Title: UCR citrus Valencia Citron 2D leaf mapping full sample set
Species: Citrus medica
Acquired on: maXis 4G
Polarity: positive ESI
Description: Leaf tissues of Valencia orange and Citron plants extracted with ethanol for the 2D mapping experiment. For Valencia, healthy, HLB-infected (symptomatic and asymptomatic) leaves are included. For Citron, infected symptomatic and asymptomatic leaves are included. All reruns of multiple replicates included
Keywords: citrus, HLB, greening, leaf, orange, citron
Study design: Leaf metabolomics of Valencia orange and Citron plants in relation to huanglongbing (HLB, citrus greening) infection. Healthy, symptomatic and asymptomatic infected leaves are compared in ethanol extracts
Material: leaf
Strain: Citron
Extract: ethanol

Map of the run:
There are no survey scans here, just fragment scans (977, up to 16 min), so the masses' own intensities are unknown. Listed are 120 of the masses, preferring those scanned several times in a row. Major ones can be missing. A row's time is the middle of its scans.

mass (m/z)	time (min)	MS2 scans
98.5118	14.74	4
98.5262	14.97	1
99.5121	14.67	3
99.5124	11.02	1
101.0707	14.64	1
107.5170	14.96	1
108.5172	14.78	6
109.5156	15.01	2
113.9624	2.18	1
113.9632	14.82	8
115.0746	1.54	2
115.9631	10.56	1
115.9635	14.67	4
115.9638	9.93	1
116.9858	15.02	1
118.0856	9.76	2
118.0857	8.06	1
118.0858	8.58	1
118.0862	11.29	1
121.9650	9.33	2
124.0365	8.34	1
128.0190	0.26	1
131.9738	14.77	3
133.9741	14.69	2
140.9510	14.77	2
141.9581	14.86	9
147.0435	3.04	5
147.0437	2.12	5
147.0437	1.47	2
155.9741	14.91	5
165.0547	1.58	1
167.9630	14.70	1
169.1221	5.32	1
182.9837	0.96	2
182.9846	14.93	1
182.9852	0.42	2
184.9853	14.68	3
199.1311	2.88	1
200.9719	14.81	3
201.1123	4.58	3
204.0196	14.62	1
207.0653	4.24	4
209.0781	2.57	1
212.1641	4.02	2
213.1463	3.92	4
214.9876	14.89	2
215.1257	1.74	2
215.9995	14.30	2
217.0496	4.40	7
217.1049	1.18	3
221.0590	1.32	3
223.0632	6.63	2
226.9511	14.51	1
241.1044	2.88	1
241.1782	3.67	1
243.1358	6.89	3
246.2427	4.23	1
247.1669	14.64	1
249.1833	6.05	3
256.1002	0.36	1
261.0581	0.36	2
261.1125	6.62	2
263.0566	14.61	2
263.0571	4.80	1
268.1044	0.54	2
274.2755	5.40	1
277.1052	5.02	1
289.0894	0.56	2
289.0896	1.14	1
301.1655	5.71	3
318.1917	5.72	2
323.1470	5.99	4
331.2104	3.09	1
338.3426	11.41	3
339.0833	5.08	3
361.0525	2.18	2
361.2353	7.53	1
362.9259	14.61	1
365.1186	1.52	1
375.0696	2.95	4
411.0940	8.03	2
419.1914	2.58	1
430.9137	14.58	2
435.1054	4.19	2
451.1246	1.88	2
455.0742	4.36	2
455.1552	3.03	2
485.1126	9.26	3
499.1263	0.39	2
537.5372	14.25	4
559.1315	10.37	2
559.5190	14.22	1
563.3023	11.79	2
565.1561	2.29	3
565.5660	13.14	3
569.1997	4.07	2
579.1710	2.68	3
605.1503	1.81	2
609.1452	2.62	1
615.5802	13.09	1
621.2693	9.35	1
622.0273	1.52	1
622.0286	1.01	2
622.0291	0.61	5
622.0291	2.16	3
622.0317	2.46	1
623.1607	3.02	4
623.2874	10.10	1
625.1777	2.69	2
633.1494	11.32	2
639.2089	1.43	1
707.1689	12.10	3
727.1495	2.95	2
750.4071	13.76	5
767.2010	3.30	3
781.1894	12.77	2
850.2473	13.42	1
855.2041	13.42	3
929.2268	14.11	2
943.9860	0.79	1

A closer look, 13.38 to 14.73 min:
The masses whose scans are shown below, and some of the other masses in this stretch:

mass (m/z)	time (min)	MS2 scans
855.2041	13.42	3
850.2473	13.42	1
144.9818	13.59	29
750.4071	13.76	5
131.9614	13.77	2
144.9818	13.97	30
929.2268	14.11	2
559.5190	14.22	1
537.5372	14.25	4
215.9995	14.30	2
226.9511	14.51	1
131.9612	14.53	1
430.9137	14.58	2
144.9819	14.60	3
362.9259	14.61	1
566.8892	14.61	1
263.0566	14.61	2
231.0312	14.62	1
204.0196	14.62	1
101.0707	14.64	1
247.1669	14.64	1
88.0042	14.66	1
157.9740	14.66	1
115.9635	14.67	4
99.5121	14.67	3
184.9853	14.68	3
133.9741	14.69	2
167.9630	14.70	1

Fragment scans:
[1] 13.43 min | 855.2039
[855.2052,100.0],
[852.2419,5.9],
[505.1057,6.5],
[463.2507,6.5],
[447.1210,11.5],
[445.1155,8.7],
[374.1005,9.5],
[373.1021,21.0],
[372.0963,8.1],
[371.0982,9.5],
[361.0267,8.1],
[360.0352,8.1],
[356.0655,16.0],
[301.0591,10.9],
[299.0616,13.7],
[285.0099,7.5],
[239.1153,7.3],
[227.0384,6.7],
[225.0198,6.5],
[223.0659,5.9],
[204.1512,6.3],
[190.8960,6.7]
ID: Best ion formula, uncertain: C42H40NaO18+. A better scan would help confirm this.

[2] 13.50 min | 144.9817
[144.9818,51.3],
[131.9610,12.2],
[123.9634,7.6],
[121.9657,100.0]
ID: Reads as inorganic or metal-containing ion.

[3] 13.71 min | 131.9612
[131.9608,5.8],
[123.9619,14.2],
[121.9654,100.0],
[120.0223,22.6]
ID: Reads as inorganic or metal-containing ion. A better scan would help confirm this.

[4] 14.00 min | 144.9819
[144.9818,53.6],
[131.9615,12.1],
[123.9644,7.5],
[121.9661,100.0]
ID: Reads as inorganic or metal-containing ion.

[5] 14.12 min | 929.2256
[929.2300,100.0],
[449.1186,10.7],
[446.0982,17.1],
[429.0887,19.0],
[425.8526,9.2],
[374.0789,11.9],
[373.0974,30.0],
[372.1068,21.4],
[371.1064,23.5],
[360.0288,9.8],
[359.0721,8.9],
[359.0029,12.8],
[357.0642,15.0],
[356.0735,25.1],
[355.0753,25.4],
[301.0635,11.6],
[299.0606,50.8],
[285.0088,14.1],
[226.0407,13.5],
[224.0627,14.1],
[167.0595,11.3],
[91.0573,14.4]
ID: Reads as siloxane background ion. A better scan would help confirm this.

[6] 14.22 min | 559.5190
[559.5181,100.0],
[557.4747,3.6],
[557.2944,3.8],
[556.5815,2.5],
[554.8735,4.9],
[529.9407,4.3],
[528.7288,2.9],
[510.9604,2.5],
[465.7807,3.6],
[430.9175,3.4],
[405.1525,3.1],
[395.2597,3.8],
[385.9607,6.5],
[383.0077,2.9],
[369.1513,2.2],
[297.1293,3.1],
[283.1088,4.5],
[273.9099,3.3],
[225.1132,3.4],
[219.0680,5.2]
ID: Best ion formula, uncertain: C34H68N2NaO2+. Another ion of the same compound would help confirm this.

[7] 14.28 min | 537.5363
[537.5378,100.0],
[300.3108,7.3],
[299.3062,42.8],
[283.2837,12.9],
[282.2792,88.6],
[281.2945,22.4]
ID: [M+H]+ of C34H68N2O2; a weak lead is N-[2-(hexadecanoylamino)ethyl]hexadecanamide, CCCCCCCCCCCCCCCC(=O)NCCNC(=O)CCCCCCCCCCCCCCC or something close to it. Class: Fatty Acyls.

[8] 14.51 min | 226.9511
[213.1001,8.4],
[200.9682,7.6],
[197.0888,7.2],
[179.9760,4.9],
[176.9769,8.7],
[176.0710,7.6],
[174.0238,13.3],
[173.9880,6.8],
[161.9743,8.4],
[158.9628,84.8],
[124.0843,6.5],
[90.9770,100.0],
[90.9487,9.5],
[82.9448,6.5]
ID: Reads as salt cluster ion.

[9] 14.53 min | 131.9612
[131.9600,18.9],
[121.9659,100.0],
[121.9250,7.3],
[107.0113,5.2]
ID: Reads as inorganic or metal-containing ion. A better scan would help confirm this.

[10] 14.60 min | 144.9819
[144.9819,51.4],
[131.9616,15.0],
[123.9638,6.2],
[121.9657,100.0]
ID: Reads as inorganic or metal-containing ion.

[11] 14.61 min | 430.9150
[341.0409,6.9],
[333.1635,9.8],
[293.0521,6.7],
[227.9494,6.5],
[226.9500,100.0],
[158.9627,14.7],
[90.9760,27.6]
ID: Reads as salt cluster ion.

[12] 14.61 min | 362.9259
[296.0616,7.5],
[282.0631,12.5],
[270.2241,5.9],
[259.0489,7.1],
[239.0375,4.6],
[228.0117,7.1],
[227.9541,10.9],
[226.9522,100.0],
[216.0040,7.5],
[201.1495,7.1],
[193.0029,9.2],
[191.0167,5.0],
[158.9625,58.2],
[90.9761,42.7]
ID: Reads as salt cluster ion.

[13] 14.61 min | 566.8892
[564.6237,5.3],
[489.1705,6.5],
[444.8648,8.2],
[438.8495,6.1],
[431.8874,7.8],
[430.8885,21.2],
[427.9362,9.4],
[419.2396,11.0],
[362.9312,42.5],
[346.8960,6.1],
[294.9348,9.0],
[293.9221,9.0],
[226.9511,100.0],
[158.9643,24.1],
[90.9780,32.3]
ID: Reads as salt cluster ion.

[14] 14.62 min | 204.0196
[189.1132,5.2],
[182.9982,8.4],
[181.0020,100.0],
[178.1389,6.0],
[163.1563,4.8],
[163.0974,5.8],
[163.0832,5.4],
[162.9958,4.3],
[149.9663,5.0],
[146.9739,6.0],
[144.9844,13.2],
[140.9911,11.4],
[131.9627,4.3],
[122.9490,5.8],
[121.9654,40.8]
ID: Reads as iron adduct ion (FeC5H12N2O3+). A better scan would help confirm this.

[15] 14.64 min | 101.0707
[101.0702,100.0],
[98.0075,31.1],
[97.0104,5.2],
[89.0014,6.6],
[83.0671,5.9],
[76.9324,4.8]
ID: Best ion formula, uncertain: C4H9N2O+. A better scan would help confirm this.

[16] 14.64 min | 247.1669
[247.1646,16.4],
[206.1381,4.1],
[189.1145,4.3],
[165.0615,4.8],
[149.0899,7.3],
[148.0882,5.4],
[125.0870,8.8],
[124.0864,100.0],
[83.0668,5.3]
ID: Ion formula C12H19N6+; adduct and structure open. A better scan would help confirm this.

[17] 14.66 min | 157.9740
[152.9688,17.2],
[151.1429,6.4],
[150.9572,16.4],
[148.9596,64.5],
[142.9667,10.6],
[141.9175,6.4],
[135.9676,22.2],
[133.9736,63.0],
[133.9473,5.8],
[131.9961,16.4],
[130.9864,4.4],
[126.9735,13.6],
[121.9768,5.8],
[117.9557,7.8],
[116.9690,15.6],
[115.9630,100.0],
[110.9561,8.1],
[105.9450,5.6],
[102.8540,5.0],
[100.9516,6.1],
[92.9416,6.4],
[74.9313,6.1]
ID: Reads as inorganic or metal-containing ion.

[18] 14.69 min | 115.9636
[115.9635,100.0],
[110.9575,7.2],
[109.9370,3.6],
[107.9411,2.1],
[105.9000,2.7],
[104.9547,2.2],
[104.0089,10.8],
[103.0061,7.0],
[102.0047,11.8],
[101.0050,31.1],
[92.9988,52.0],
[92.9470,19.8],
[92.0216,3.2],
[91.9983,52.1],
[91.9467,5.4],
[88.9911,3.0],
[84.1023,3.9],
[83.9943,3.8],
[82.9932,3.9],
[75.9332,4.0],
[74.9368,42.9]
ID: Reads as inorganic or metal-containing ion. A better scan would help confirm this.

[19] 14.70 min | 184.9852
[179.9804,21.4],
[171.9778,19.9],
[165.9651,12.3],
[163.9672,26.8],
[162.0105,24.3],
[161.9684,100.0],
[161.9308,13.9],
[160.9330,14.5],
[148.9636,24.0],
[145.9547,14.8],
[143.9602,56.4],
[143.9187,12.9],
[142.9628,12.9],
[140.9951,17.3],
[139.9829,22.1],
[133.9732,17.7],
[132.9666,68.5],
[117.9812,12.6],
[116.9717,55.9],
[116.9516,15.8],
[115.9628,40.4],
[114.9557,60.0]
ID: Reads as inorganic or metal-containing ion.

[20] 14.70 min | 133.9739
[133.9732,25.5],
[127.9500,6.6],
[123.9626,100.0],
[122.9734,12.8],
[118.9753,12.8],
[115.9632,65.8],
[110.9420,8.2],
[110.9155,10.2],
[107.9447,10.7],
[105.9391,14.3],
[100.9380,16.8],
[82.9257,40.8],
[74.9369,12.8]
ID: Reads as inorganic or metal-containing ion. A better scan would help confirm this.

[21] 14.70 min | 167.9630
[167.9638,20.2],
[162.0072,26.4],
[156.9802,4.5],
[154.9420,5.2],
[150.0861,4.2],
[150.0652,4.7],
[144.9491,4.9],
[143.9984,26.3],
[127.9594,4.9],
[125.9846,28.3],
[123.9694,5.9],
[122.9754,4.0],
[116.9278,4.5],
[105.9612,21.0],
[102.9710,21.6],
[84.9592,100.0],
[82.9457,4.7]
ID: Reads as inorganic or metal-containing ion. A better scan would help confirm this.

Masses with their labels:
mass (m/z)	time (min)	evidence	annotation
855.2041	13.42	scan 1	tentatively C42H40NaO18+
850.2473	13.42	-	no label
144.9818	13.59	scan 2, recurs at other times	probably an inorganic or metal-containing ion (perhaps background, or a peak's tail)
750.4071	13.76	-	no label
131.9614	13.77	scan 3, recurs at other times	probably an inorganic or metal-containing ion (perhaps background, or a peak's tail)
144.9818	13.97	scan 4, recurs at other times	probably an inorganic or metal-containing ion (perhaps background, or a peak's tail)
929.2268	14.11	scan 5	probably a siloxane background ion
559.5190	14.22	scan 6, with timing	probably [M+Na]+ of the molecule that gives 537.5372 (tentatively N-[2-(hexadecanoylamino)ethyl]hexadecanamide or an isomer), usually a lab contaminant
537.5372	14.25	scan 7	tentatively N-[2-(hexadecanoylamino)ethyl]hexadecanamide or an isomer, C34H68N2O2 [M+H]+, usually a lab contaminant
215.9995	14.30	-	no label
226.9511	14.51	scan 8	probably a salt cluster ion
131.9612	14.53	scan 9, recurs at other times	probably an inorganic or metal-containing ion (perhaps background, or a peak's tail)
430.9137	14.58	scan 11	probably a salt cluster ion
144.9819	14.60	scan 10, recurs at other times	probably an inorganic or metal-containing ion (perhaps background, or a peak's tail)
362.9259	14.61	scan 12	probably a salt cluster ion
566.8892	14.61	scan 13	probably a salt cluster ion
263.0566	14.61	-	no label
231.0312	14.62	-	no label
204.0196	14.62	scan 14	probably an iron adduct ion
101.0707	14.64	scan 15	tentatively C4H9N2O+
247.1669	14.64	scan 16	probably C12H19N6+
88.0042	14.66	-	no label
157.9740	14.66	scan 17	probably an inorganic or metal-containing ion
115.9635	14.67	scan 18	probably an inorganic or metal-containing ion
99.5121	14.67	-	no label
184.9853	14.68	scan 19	probably an inorganic or metal-containing ion
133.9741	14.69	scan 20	probably an inorganic or metal-containing ion
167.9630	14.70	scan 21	probably an inorganic or metal-containing ion

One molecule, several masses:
- At 14.25 min, 2 masses probably come from one molecule, tentatively N-[2-(hexadecanoylamino)ethyl]hexadecanamide or an isomer (C34H68N2O2), usually a lab contaminant: 537.5372 [M+H]+ and 559.5190 [M+Na]+.